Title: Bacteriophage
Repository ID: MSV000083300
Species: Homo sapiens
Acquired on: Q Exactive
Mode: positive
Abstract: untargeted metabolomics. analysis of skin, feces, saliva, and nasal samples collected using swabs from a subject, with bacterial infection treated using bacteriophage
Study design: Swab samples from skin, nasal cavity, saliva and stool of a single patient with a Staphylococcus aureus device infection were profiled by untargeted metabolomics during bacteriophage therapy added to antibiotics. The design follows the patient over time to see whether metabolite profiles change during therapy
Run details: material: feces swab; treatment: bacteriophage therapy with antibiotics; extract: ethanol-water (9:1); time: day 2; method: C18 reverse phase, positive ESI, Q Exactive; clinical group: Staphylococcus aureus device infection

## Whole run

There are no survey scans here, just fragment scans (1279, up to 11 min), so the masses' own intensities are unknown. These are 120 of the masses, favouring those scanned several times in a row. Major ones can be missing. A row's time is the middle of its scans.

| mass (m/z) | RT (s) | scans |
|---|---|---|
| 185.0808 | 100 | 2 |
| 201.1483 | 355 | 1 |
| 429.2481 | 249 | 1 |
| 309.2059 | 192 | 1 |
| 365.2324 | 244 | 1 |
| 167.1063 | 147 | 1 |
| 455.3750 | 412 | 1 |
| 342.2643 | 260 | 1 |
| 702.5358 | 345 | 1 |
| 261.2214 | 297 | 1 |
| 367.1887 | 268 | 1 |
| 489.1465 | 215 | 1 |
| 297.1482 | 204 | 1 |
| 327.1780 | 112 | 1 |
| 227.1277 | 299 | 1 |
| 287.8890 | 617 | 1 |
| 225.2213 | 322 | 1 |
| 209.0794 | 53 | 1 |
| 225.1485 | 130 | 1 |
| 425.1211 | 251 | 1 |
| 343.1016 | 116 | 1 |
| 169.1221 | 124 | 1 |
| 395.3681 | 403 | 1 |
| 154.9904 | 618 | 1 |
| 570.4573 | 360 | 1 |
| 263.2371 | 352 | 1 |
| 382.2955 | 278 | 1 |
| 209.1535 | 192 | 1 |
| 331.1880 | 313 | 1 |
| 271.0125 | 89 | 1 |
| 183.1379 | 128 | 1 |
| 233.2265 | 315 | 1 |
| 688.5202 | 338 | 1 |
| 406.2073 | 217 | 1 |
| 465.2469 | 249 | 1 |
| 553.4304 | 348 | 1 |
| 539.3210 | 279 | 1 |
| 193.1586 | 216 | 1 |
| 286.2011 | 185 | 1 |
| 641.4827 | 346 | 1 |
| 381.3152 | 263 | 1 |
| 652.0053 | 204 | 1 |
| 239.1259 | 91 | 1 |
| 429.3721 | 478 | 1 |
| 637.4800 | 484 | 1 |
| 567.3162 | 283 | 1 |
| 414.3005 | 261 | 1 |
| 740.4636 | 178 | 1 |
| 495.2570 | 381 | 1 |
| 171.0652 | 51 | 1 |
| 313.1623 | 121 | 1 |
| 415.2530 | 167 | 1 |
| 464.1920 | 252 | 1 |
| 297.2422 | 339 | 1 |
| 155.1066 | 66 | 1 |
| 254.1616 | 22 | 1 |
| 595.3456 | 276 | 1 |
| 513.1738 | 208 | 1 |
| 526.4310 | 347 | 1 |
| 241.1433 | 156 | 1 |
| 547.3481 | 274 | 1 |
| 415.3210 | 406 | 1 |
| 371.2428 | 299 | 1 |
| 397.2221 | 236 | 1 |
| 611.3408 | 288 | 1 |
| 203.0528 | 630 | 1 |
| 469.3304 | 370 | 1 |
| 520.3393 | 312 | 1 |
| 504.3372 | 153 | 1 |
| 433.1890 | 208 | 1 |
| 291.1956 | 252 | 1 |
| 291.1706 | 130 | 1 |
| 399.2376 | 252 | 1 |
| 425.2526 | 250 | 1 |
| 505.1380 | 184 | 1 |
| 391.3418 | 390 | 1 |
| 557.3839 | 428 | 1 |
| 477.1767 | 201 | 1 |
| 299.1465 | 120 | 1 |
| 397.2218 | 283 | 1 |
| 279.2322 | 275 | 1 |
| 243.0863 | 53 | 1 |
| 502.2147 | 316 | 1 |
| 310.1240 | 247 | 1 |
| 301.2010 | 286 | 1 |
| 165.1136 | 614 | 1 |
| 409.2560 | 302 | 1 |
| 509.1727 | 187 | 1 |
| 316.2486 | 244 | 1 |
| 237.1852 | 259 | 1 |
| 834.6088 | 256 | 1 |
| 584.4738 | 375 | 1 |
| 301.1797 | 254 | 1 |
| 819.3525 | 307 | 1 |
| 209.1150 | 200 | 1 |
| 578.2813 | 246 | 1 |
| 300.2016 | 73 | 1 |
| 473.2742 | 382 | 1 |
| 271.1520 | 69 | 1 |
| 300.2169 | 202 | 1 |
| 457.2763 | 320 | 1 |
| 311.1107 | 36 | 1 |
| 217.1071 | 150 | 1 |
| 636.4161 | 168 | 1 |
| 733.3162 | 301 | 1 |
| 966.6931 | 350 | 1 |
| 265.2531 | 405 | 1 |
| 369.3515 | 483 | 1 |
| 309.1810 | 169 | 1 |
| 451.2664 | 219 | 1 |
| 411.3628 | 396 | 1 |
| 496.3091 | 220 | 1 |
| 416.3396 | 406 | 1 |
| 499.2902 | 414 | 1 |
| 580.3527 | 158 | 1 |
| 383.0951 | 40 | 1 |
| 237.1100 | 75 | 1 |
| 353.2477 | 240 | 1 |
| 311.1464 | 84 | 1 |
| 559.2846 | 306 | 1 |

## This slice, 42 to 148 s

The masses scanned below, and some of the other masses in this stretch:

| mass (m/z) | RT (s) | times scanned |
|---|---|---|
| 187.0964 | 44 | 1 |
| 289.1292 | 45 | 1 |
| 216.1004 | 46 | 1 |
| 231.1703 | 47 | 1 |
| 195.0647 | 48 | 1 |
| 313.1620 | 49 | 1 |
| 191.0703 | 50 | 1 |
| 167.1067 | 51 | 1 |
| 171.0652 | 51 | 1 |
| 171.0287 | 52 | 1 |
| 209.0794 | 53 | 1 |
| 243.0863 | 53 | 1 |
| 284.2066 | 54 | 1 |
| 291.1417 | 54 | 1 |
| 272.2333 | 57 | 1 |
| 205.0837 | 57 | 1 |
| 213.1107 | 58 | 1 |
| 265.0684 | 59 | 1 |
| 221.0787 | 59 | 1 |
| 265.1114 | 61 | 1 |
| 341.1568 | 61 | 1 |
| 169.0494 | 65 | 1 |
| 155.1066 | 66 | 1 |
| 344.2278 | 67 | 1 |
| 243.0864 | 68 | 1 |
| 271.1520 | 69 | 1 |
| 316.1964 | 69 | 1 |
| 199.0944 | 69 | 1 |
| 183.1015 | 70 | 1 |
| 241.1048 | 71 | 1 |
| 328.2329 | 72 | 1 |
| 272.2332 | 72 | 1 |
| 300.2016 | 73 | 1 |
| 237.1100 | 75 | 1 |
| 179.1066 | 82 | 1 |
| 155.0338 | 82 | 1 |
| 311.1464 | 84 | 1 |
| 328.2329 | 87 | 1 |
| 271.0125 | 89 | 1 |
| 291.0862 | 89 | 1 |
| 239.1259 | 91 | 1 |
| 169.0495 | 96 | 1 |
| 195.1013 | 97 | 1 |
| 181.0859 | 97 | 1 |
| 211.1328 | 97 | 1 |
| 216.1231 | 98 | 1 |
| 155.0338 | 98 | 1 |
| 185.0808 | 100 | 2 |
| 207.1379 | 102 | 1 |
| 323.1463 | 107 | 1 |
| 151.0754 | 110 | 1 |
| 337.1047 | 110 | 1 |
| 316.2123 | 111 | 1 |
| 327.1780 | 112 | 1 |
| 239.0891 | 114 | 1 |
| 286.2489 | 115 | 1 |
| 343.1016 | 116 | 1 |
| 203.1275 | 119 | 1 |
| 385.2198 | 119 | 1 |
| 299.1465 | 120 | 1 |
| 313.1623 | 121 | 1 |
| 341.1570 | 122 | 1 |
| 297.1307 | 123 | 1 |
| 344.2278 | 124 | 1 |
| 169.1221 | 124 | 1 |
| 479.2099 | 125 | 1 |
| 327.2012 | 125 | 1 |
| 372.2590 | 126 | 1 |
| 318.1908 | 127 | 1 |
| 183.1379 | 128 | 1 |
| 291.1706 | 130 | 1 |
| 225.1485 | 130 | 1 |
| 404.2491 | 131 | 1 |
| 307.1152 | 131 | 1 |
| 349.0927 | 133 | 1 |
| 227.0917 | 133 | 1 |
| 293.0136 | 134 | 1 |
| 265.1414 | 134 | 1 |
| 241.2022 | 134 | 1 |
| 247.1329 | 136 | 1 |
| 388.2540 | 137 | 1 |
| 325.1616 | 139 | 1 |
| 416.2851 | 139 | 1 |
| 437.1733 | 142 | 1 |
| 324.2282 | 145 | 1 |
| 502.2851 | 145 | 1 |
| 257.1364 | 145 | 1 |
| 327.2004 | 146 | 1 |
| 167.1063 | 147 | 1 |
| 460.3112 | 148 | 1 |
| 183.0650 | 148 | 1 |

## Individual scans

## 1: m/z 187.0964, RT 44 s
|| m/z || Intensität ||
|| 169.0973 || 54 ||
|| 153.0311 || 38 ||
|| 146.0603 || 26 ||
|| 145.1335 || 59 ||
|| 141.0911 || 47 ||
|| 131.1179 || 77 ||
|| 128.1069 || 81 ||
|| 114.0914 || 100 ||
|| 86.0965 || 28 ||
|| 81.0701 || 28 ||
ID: Precursor loses CH2O2 to 141.0911. Fragments with one fitting formula: 141.0911 C8H13O2+, 114.0914 C6H12NO+, 81.0701 C6H9+. Formula: undetermined. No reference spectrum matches.

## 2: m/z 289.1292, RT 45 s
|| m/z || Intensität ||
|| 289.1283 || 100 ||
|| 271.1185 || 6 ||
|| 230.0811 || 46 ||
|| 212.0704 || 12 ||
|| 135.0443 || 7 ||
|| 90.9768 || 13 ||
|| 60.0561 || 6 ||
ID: Ion formula probably C14H17N4O3+. Estimated probability 0.63.
Peak formulas, by exact mass: 289.1283 = C14H17N4O3+ precursor | 271.1185 = C14H15N4O2+ (loss of H2O) | 230.0811 = C13H12NO3+ (loss of CH5N3) | 212.0704 = C13H10NO2+ (loss of CH7N3O) | 135.0443 = C8H7O2+

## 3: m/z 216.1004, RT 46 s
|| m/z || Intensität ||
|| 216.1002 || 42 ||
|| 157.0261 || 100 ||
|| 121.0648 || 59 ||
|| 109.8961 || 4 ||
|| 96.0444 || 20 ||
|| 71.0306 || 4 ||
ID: Ion formula probably C11H15NNaO2+. A better scan would help confirm this. Estimated probability 0.77.
Peak formulas, by exact mass: 216.1002 = C11H15NNaO2+ precursor | 157.0261 = C8H6NaO2+ (loss of C3H9N) | 121.0648 = C8H9O+ (loss of C3H6NNaO) | 96.0444 = C5H6NO+

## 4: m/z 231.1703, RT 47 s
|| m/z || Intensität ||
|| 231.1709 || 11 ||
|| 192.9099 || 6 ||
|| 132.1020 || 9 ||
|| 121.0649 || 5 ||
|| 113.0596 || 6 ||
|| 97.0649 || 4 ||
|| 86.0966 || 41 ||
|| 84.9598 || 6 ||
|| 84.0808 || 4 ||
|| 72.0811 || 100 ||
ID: C11H23N2O3+; most likely C11H22N2O3 as [M+H]+. No structure assigned. Estimated probability 0.96. Likely class: Carboxylic acids and derivatives.
Ranked candidates for C11H22N2O3 [M+H]+: Valylleucine, CC(C)CC(NC(=O)C(N)C(C)C)C(=O)O 0.18 | ValylIsoleucine, CCC(C)C(NC(=O)C(N)C(C)C)C(=O)O 0.08 | not listed 0.74
Peak formulas, by exact mass: 231.1709 = C11H23N2O3+ precursor | 132.1020 = C6H14NO2+ (loss of C5H9NO) | 121.0649 = C8H9O+ | 113.0596 = C6H9O2+ | 97.0649 = C6H9O+ | 86.0966 = C5H12N+ | 84.0808 = C5H10N+ | 72.0811 = C4H10N+

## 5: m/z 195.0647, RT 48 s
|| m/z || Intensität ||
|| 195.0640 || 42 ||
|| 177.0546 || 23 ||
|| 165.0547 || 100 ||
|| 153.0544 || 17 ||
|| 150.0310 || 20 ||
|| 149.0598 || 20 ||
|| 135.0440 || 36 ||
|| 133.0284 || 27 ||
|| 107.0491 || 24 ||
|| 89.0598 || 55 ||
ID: Ion formula C10H11O4+; adduct and structure open. Estimated probability 1.00.
Peak formulas, by exact mass: 195.0640 = C10H11O4+ precursor | 177.0546 = C10H9O3+ (loss of H2O) | 165.0547 = C9H9O3+ (loss of CH2O) | 153.0544 = C8H9O3+ (loss of C2H2O) | 150.0310 = C8H6O3+• | 149.0598 = C9H9O2+ (loss of CH2O2) | 135.0440 = C8H7O2+ (loss of C2H4O2) | 133.0284 = C8H5O2+ (loss of C2H6O2) | 107.0491 = C7H7O+ (loss of C3H4O3)

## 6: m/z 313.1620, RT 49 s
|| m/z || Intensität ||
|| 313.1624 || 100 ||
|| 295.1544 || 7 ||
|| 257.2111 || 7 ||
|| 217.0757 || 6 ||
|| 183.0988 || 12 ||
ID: Ion formula probably C14H26NaO6+.

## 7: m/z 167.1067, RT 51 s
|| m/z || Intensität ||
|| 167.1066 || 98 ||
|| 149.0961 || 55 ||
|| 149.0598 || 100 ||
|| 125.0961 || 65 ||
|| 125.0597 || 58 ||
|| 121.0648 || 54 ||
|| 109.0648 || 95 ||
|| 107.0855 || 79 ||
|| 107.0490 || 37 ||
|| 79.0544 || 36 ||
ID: C10H15O2+; most likely C10H14O2 as [M+H]+. No structure assigned. Estimated probability 0.84.
Peak formulas, by exact mass: 167.1066 = C10H15O2+ precursor | 149.0961 = C10H13O+ (loss of H2O) | 125.0961 = C8H13O+ (loss of C2H2O) | 125.0597 = C7H9O2+ (loss of C3H6) | 121.0648 = C8H9O+ (loss of C2H6O) | 109.0648 = C7H9O+ (loss of C3H6O) | 107.0855 = C8H11+ (loss of C2H4O2) | 107.0490 = C7H7O+ (loss of C3H8O) | 79.0544 = C6H7+ (loss of C4H8O2)

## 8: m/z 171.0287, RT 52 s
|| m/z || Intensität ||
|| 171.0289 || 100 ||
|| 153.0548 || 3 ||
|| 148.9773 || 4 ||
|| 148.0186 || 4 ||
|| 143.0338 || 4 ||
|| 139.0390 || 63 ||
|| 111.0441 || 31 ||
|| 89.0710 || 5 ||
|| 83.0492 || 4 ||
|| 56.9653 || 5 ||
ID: Ion formula probably C7H7O5+. This spectrum alone may not be enough to confirm it.

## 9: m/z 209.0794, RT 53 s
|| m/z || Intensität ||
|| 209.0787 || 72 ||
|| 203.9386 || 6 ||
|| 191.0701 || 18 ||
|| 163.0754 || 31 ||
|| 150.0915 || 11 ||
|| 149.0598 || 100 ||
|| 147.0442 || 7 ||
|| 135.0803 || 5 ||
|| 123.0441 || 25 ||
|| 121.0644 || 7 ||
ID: Precursor loses H2O to 191.0701. Fragments with one fitting formula: 135.0803 C9H11O+, 123.0441 C7H7O2+. Formula: undetermined. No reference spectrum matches.

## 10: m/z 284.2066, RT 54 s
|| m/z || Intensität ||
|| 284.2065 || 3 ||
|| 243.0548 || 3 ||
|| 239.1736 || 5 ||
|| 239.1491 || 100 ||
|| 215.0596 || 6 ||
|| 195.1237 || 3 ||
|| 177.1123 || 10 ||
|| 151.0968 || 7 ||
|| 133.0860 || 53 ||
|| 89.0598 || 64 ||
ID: [M+NH4]+ of C12H26O6; best candidate, uncertain: 3,6,9,12,15-Pentaoxaheptadecan-1-ol, CCOCCOCCOCCOCCOCCO. Estimated probability 0.54. Likely class: Organooxygen compounds.
Ranked candidates for C12H26O6 [M+NH4]+: 3,6,9,12,15-Pentaoxaheptadecan-1-ol, CCOCCOCCOCCOCCOCCO 0.54 | not listed 0.46
Peak formulas, by exact mass: 284.2065 = C12H30NO6+ precursor | 239.1491 = C10H23O6+ (loss of C2H7N) | 151.0968 = C6H15O4+ | 133.0860 = C6H13O3+ | 89.0598 = C4H9O2+

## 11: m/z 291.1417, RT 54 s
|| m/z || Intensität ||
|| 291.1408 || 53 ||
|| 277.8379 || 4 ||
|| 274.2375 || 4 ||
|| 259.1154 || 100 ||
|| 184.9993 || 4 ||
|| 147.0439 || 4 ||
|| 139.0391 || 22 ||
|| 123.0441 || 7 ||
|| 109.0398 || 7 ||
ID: Precursor loses CH4O to 259.1154. Fragments with one fitting formula: 123.0441 C7H7O2+, 109.0398 C5H5N2O+. Candidate ion formulas, none certain: C11H24NaO7+, score 0.41. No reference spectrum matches.

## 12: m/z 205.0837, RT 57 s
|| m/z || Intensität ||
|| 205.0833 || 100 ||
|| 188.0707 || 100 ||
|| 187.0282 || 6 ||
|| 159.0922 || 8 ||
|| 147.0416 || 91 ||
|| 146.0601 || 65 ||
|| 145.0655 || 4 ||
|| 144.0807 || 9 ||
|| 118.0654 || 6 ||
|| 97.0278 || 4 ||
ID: Ion formula probably C10H14NaO3+. A better scan would help confirm this.

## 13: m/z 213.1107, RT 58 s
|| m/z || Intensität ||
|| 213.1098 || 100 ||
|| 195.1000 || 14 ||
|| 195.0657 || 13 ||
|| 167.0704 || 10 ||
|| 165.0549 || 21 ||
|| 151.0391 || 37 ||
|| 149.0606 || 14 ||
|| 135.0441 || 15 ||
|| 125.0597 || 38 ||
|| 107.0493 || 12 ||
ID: Ion formula probably C9H18NaO4+. This spectrum alone may not be enough to confirm it.

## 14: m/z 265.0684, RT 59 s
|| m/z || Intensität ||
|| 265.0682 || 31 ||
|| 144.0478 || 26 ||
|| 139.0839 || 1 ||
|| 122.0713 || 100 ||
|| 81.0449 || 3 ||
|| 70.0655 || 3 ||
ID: Ion formula C11H14NaO6+; adduct and structure open. This ion alone may not settle the call.

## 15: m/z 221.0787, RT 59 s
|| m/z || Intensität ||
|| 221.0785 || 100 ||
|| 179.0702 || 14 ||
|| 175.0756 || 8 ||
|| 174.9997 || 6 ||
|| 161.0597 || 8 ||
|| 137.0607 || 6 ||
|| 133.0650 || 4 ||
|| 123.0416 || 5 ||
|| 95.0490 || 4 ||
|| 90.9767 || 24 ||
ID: Ion formula probably C10H14NaO4+. A better scan would help confirm this.

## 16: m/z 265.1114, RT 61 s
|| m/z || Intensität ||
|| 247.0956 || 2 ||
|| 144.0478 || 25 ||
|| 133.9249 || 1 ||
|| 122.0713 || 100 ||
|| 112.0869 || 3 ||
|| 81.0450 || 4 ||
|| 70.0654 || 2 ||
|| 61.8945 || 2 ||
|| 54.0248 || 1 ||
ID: Ion formula C12H17N4OS+; adduct and structure open. Estimated probability 1.00. Likely class: Diazines.
Peak formulas, by exact mass: 144.0478 = C6H10NOS+ | 122.0713 = C6H8N3+ | 81.0450 = C4H5N2+

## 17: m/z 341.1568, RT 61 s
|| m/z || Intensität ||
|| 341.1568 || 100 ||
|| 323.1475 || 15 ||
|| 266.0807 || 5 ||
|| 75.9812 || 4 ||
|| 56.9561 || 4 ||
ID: Ion formula probably C15H26NaO7+. Estimated probability 0.68.
Peak formulas, by exact mass: 341.1568 = C15H26NaO7+ precursor | 323.1475 = C15H24NaO6+ (loss of H2O)

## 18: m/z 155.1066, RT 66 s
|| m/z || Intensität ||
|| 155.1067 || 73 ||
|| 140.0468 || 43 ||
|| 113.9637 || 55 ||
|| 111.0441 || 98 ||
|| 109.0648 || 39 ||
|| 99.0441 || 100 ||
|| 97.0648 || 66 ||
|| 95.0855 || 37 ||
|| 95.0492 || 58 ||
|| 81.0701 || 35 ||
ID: C9H15O2+; most likely C9H14O2 as [M+H]+. No structure assigned. Estimated probability 0.85.
Peak formulas, by exact mass: 155.1067 = C9H15O2+ precursor | 111.0441 = C6H7O2+ (loss of C3H8) | 109.0648 = C7H9O+ (loss of C2H6O) | 99.0441 = C5H7O2+ (loss of C4H8) | 97.0648 = C6H9O+ (loss of C3H6O) | 95.0855 = C7H11+ (loss of C2H4O2) | 95.0492 = C6H7O+ (loss of C3H8O) | 81.0701 = C6H9+ (loss of C3H6O2)

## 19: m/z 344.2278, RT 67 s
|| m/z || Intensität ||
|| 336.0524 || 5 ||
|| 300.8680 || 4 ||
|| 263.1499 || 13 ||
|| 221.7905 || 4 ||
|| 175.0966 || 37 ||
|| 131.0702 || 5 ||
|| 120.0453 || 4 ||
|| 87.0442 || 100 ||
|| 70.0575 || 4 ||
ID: [M+NH4]+ of C14H30O8; best candidate, uncertain: heptaethylene glycol, OCCOCCOCCOCCOCCOCCOCCO. Estimated probability 0.66.
Ranked candidates for C14H30O8 [M+NH4]+: heptaethylene glycol, OCCOCCOCCOCCOCCOCCOCCO 0.66 | not listed 0.34
Peak formulas, by exact mass: 263.1499 = C12H23O6+ | 175.0966 = C8H15O4+ | 131.0702 = C6H11O3+ | 87.0442 = C4H7O2+

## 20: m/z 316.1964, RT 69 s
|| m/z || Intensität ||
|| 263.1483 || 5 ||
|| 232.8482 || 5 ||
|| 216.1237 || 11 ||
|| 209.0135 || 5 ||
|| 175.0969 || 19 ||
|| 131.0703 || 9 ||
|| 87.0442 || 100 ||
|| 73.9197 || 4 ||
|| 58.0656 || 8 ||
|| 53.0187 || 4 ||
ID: Ion formula probably C12H30NO8+. This ion alone may not settle the call. Estimated probability 0.54.
Peak formulas, by exact mass: 263.1483 = C12H23O6+ (loss of 2 H2O + NH3) | 216.1237 = C10H18NO4+ | 131.0703 = C6H11O3+ | 87.0442 = C4H7O2+ | 58.0656 = C3H8N+

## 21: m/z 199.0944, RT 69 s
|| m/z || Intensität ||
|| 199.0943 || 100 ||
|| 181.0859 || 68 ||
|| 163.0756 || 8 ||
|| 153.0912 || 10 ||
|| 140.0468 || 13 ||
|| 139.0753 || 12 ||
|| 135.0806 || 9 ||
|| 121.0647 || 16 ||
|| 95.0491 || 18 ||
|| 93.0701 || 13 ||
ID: Ion formula probably C8H16NaO4+. This ion alone may not settle the call.

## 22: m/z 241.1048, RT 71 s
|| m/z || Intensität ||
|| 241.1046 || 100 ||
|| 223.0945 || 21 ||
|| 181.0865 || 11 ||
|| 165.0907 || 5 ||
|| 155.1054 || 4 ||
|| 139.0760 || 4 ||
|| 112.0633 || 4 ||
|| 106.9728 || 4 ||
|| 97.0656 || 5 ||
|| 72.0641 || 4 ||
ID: Ion formula probably C10H18NaO5+. Estimated probability 0.65.
Peak formulas, by exact mass: 241.1046 = C10H18NaO5+ precursor | 223.0945 = C10H16NaO4+ (loss of H2O) | 181.0865 = C10H13O3+ | 165.0907 = C10H13O2+ | 139.0760 = C8H11O2+ | 97.0656 = C6H9O+

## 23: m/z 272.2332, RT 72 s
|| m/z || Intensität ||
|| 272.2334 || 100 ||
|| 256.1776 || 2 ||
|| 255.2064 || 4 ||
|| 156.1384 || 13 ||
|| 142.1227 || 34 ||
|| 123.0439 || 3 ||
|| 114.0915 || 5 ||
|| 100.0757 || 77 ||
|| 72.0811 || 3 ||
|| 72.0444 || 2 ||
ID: C14H30N3O2+; most likely C14H29N3O2 as [M+H]+. No structure assigned. Estimated probability 0.81.
Ranked candidates for C14H29N3O2 [M+H]+: CCCCC(=O)NCCCCNCCCNC(C)=O (in silico) 0.16 | CCCCC(=O)NCCCNCCCCNC(C)=O (in silico) 0.05 | not listed 0.79
Peak formulas, by exact mass: 272.2334 = C14H30N3O2+ precursor | 255.2064 = C14H27N2O2+ (loss of NH3) | 156.1384 = C9H18NO+ | 142.1227 = C8H16NO+ | 123.0439 = C7H7O2+ | 114.0915 = C6H12NO+ | 100.0757 = C5H10NO+

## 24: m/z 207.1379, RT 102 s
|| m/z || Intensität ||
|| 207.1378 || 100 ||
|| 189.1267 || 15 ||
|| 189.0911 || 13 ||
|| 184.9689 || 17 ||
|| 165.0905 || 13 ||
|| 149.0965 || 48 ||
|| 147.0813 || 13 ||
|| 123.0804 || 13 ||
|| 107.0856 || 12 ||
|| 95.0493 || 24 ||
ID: C13H19O2+; most likely C13H18O2 as [M+H]+. No structure assigned. Estimated probability 0.72.
Ranked candidates for C13H18O2 [M+H]+: 3,5,5-trimethyl-4-[(E)-3-oxobut-1-enyl]cyclohex-2-en-1-one, CC(=O)C=CC1C(C)=CC(=O)CC1(C)C 0.24 | 4-Oxo-b-ionone, CC(=O)C=CC1=C(C)C(=O)CCC1(C)C 0.09 | CC1=CCC2(O1)C(C)=CC(=O)CC2(C)C 0.03 | not listed 0.64
Peak formulas, by exact mass: 207.1378 = C13H19O2+ precursor | 189.1267 = C13H17O+ (loss of H2O) | 165.0905 = C10H13O2+ (loss of C3H6) | 149.0965 = C10H13O+ (loss of C3H6O) | 147.0813 = C10H11O+ (loss of C3H8O) | 123.0804 = C8H11O+ (loss of C5H8O) | 107.0856 = C8H11+ | 95.0493 = C6H7O+

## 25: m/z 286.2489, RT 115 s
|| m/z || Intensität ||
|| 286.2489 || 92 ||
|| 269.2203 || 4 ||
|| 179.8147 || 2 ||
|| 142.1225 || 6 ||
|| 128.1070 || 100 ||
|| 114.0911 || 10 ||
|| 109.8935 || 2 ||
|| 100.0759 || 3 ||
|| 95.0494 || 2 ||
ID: Ion formula probably C15H32N3O2+. Estimated probability 0.64.
Ranked candidates for C15H31N3O2 [M+H]+: CCCC(=O)NCCCCNCCCNC(=O)CCC (in silico) 0.11 | CC(C)C(=O)NCCCCNCCCNC(=O)C(C)C (in silico) 0.04 | not listed 0.85
Peak formulas, by exact mass: 286.2489 = C15H32N3O2+ precursor | 142.1225 = C8H16NO+ | 128.1070 = C7H14NO+ | 114.0911 = C6H12NO+

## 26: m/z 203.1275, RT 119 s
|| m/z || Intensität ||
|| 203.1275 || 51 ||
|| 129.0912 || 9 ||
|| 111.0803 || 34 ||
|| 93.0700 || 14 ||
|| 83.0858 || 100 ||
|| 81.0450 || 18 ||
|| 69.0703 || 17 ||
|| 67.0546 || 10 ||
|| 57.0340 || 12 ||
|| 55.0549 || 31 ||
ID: Ion formula C10H19O4+; adduct and structure open. Estimated probability 1.00.
Ranked candidates: O=C(CCCCCCO)OCC(O)CO as [M+H-H2O]+ (in silico) 0.11 | 2,3-dihydroxypropyl hept-4-enoate, CCC=CCCC(=O)OCC(O)CO as [M+H]+ 0.04 | not listed 0.85
Peak formulas, by exact mass: 203.1275 = C10H19O4+ precursor | 129.0912 = C7H13O2+ (loss of C3H6O2) | 111.0803 = C7H11O+ (loss of C3H8O3) | 93.0700 = C7H9+ | 83.0858 = C6H11+ | 69.0703 = C5H9+ | 67.0546 = C5H7+ | 57.0340 = C3H5O+ | 55.0549 = C4H7+

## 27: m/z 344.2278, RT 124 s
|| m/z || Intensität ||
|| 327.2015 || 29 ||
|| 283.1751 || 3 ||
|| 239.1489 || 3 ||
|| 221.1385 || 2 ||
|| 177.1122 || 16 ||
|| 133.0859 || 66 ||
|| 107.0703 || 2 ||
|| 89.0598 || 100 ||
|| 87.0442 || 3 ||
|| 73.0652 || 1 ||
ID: Best structure, with high confidence: heptaethylene glycol, OCCOCCOCCOCCOCCOCCOCCO (C14H30O8, [M+NH4]+). Estimated probability 0.96.
Ranked candidates for C14H30O8 [M+NH4]+: heptaethylene glycol, OCCOCCOCCOCCOCCOCCOCCO 0.96 | not listed 0.04
Peak formulas, by exact mass: 327.2015 = C14H31O8+ (loss of NH3) | 177.1122 = C8H17O4+ (*CCOCCOCCOCCO) | 133.0859 = C6H13O3+ (*CCOCCOCCO) | 89.0598 = C4H9O2+ (*CCOCCO)

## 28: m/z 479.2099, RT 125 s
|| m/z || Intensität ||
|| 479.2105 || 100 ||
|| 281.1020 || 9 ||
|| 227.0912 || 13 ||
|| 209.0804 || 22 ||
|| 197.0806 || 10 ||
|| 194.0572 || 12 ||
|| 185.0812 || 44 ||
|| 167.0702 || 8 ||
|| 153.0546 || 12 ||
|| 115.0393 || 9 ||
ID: Candidate ion formulas, none certain: C25H35O7S+, score 0.75; C19H36NaO12+, score 0.24. If right, neutral C25H34O7S, [M+H]+. Assuming C25H35O7S+: assigned product ions: 281.1020 C14H17O6+, 227.0912 C11H15O5+, 209.0804 C11H13O4+, 197.0806 C10H13O4+, 185.0812 C9H13O4+, 167.0702 C9H11O3+, 153.0546 C8H9O3+, 115.0393 C5H7O3+. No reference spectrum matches.

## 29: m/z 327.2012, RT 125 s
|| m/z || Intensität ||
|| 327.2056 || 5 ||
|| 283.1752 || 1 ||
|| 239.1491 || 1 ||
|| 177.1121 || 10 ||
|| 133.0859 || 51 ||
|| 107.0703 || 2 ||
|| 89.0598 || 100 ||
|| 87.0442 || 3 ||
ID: Appears at about the same time as scan 27, and together they fit one molecule, C14H30O8, as [M+NH4]+ there and [M+H]+ here. That would make the ion C14H31O8+.
Peak formulas, by exact mass: 177.1121 = C8H17O4+ | 133.0859 = C6H13O3+ | 89.0598 = C4H9O2+

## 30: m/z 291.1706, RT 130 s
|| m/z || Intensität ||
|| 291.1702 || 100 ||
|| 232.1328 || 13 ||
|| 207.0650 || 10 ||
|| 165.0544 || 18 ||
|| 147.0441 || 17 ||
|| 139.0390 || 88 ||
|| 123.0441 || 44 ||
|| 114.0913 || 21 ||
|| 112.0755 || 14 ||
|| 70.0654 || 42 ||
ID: Candidate ion formulas, none certain: C16H23N2O3+, score 0.77. If right, neutral C16H22N2O3, [M+H]+. Assuming C16H23N2O3+: fragment formulas: 232.1328 C14H18NO2+, 165.0544 C9H9O3+, 147.0441 C9H7O2+, 139.0390 C7H7O3+, 123.0441 C7H7O2+, 114.0913 C6H12NO+, 112.0755 C6H10NO+, 70.0654 C4H8N+. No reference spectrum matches.

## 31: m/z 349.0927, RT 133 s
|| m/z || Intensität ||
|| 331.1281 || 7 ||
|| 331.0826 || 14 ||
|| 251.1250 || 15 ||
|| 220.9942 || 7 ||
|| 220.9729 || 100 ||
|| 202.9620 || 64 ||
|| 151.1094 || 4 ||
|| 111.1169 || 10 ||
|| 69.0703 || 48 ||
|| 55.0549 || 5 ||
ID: C12H22NaO8S+; most likely C12H22O8S as [M+Na]+. No structure assigned. Estimated probability 0.86.
Peak formulas, by exact mass: 331.0826 = C12H20NaO7S+ (loss of H2O) | 251.1250 = C12H20NaO4+ (loss of H2O4S) | 220.9729 = C4H6NaO7S+ | 202.9620 = C4H4NaO6S+ | 111.1169 = C8H15+ | 69.0703 = C5H9+ | 55.0549 = C4H7+

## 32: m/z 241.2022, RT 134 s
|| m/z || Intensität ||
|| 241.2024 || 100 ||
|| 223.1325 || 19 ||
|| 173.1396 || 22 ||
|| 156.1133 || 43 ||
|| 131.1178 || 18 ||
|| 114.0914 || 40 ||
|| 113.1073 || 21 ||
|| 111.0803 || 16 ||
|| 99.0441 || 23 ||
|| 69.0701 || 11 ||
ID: C12H25N4O+; most likely C12H24N4O as [M+H]+. No structure assigned. Estimated probability 0.98. Likely class: Carboxylic acids and derivatives.
Ranked candidates for C12H24N4O [M+H]+: CC(=O)NCCCCNC(N)=NCC=C(C)C 0.44 | CC(=O)NCCCCN(CC=C(C)C)C(=N)N 0.15 | not listed 0.41
Peak formulas, by exact mass: 241.2024 = C12H25N4O+ precursor | 173.1396 = C7H17N4O+ (loss of C5H8) | 156.1133 = C7H14N3O+ (loss of C5H11N) | 131.1178 = C6H15N2O+ | 114.0914 = C6H12NO+ | 113.1073 = C6H13N2+ | 111.0803 = C7H11O+ | 69.0701 = C5H9+

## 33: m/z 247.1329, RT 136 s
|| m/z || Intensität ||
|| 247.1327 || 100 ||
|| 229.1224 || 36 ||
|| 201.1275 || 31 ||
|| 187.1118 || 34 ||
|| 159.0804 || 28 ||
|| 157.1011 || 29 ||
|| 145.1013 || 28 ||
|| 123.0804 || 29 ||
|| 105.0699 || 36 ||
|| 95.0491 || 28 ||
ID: Ion formula C15H19O3+; adduct and structure open. Estimated probability 1.00.
Peak formulas, by exact mass: 247.1327 = C15H19O3+ precursor | 229.1224 = C15H17O2+ (loss of H2O) | 201.1275 = C14H17O+ (loss of CH2O2) | 187.1118 = C13H15O+ (loss of C2H4O2) | 159.0804 = C11H11O+ (loss of C4H8O2) | 157.1011 = C12H13+ (loss of C3H6O3) | 145.1013 = C11H13+ | 123.0804 = C8H11O+ | 105.0699 = C8H9+ | 95.0491 = C6H7O+

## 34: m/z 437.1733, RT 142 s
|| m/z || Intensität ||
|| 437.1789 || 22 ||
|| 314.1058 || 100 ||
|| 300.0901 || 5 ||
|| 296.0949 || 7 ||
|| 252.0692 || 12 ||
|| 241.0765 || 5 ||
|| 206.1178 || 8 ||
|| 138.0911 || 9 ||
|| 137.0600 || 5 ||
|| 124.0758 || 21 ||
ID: Fragments with one fitting formula: 138.0911 C8H12NO+, 137.0600 C8H9O2+, 124.0758 C7H10NO+. Candidate ion formulas, none certain: C23H26N4O3P+, score 0.08. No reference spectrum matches.

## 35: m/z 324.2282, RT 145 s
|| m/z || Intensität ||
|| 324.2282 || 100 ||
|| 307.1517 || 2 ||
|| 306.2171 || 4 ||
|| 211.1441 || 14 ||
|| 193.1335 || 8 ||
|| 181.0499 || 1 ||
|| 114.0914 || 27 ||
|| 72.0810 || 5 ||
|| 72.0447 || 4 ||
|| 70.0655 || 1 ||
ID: Ion formula probably C17H30N3O3+. Estimated probability 0.70.
Peak formulas, by exact mass: 324.2282 = C17H30N3O3+ precursor | 306.2171 = C17H28N3O2+ (loss of H2O) | 211.1441 = C11H19N2O2+ | 193.1335 = C11H17N2O+ | 114.0914 = C6H12NO+ | 72.0810 = C4H10N+ | 72.0447 = C3H6NO+

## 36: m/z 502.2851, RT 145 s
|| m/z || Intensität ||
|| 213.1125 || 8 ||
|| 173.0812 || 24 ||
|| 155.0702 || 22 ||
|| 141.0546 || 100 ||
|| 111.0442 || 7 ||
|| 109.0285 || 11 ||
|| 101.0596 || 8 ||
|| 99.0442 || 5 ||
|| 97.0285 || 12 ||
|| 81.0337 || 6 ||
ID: C21H44NO12+; most likely C21H40O12 as [M+NH4]+. No structure assigned. Estimated probability 0.84.
Peak formulas, by exact mass: 213.1125 = C11H17O4+ | 173.0812 = C8H13O4+ | 155.0702 = C8H11O3+ | 141.0546 = C7H9O3+ | 111.0442 = C6H7O2+ | 109.0285 = C6H5O2+ | 101.0596 = C5H9O2+ | 99.0442 = C5H7O2+ | 97.0285 = C5H5O2+ | 81.0337 = C5H5O+

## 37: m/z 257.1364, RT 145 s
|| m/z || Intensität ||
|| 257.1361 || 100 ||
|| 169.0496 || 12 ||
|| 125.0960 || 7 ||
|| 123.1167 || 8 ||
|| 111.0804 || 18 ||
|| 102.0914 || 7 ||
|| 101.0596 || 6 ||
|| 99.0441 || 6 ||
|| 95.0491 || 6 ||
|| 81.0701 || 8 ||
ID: Fragments with one fitting formula: 125.0960 C8H13O+, 123.1167 C9H15+, 111.0804 C7H11O+, 102.0914 C5H12NO+, 101.0596 C5H9O2+, 99.0441 C5H7O2+, 95.0491 C6H7O+, 81.0701 C6H9+. Formula: undetermined. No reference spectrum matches.

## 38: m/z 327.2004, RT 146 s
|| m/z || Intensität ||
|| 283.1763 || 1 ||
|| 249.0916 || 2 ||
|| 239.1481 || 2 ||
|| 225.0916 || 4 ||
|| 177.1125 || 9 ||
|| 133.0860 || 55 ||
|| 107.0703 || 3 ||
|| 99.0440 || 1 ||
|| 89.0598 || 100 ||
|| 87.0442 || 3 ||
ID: Best structure, with high confidence: heptaethylene glycol, OCCOCCOCCOCCOCCOCCOCCO (C14H30O8, [M+H]+). Estimated probability 0.98. Likely class: Organooxygen compounds.
Ranked candidates for C14H30O8 [M+H]+: heptaethylene glycol, OCCOCCOCCOCCOCCOCCOCCO 0.98 | not listed 0.02
Peak formulas, by exact mass: 177.1125 = C8H17O4+ (*CCOCCOCCOCCO) | 133.0860 = C6H13O3+ (*CCOCCOCCO) | 89.0598 = C4H9O2+ (*CCOCCO)

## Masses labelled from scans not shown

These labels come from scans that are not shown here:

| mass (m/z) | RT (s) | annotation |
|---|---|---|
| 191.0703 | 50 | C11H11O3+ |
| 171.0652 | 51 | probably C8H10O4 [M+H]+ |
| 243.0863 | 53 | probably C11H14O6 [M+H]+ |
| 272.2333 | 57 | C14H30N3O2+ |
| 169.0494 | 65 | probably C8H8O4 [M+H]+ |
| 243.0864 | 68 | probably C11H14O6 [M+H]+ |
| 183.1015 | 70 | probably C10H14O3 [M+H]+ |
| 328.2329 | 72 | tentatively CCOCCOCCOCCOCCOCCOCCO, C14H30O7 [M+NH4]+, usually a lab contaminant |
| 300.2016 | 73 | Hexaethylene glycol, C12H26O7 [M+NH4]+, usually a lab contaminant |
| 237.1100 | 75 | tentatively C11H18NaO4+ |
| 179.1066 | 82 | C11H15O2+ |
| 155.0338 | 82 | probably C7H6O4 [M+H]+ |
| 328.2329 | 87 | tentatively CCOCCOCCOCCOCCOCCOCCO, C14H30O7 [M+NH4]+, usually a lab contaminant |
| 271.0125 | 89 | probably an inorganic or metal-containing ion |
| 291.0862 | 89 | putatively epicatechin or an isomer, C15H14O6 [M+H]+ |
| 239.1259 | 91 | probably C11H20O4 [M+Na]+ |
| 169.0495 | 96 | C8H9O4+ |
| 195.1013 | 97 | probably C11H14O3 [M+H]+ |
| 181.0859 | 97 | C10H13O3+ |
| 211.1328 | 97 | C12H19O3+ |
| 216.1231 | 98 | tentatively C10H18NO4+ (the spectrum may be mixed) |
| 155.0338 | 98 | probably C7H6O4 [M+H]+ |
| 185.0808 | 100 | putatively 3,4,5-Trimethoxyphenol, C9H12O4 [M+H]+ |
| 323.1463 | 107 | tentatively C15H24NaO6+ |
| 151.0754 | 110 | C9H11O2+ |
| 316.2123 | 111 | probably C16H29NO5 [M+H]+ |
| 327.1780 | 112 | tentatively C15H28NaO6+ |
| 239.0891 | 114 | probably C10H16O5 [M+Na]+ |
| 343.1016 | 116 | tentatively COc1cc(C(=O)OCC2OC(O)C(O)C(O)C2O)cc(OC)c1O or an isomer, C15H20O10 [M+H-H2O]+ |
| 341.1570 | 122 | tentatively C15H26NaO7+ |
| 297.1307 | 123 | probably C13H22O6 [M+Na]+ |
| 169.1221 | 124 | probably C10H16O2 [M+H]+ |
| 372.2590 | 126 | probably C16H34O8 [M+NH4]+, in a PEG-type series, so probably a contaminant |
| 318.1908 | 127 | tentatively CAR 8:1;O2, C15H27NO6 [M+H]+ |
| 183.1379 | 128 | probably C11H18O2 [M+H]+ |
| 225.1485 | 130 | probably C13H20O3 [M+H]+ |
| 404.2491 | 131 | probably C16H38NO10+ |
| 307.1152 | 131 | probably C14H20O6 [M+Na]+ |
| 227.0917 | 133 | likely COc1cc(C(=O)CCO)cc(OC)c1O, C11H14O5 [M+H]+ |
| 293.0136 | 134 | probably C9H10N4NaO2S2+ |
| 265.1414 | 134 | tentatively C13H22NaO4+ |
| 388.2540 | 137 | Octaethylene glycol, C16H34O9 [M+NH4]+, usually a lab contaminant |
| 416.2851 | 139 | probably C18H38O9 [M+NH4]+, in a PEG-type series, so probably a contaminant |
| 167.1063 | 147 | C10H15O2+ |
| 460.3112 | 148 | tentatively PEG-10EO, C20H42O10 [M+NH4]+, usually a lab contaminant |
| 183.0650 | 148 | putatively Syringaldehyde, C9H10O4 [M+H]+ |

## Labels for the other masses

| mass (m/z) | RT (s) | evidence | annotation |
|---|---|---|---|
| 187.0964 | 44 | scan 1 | not assigned |
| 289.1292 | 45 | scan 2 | tentatively C14H17N4O3+ |
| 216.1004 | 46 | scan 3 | tentatively C11H15NNaO2+ |
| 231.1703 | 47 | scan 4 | probably C11H22N2O3 [M+H]+ |
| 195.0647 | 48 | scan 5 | C10H11O4+ |
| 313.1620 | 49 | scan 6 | tentatively C14H26NaO6+ |
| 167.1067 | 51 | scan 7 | probably C10H14O2 [M+H]+ |
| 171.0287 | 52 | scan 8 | tentatively C7H7O5+ |
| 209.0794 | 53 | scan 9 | not assigned |
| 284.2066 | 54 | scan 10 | tentatively 3,6,9,12,15-Pentaoxaheptadecan-1-ol, C12H26O6 [M+NH4]+, usually a lab contaminant |
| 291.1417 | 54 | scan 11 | not assigned |
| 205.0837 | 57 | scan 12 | tentatively C10H14NaO3+ |
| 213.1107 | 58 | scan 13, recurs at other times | tentatively C9H18NaO4+ (perhaps background, or a peak's tail) |
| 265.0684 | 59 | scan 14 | probably C11H14NaO6+ |
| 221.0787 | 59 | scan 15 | tentatively C10H14NaO4+ |
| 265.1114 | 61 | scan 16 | C12H17N4OS+ |
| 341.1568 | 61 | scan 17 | tentatively C15H26NaO7+ |
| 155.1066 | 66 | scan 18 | probably C9H14O2 [M+H]+ |
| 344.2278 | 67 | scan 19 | tentatively heptaethylene glycol, C14H30O8 [M+NH4]+, usually a lab contaminant |
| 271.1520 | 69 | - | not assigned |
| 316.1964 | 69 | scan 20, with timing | tentatively C12H30NO8+, though it may just be [M+2Na-H]+ of the molecule that gives 272.2332 (C14H29N3O2) |
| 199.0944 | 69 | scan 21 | tentatively C8H16NaO4+ |
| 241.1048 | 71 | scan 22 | tentatively C10H18NaO5+ |
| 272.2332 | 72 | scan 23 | probably C14H29N3O2 [M+H]+ |
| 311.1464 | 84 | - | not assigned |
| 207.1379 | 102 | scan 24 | probably C13H18O2 [M+H]+ |
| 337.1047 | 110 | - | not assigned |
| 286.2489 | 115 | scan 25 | tentatively C15H32N3O2+ |
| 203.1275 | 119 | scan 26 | C10H19O4+ |
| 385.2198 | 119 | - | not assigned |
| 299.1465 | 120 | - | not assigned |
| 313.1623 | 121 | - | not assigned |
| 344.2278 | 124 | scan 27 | heptaethylene glycol, C14H30O8 [M+NH4]+, usually a lab contaminant |
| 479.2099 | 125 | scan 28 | not assigned |
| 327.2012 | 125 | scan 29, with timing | probably [M+H]+ of the molecule that gives 344.2278 (heptaethylene glycol), usually a lab contaminant |
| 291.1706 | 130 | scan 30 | not assigned |
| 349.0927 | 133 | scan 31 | probably C12H22O8S [M+Na]+ |
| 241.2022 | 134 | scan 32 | probably C12H24N4O [M+H]+ |
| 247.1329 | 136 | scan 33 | C15H19O3+ |
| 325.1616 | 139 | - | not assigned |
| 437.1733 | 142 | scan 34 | not assigned |
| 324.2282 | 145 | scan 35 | tentatively C17H30N3O3+ |
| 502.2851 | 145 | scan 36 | probably C21H40O12 [M+NH4]+ |
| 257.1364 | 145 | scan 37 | not assigned |
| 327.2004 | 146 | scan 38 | heptaethylene glycol, C14H30O8 [M+H]+, usually a lab contaminant |

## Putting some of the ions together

- At 124 s, 2 masses probably come from one molecule, heptaethylene glycol (C14H30O8), usually a lab contaminant: 344.2278 [M+NH4]+ and 327.2012 [M+H]+.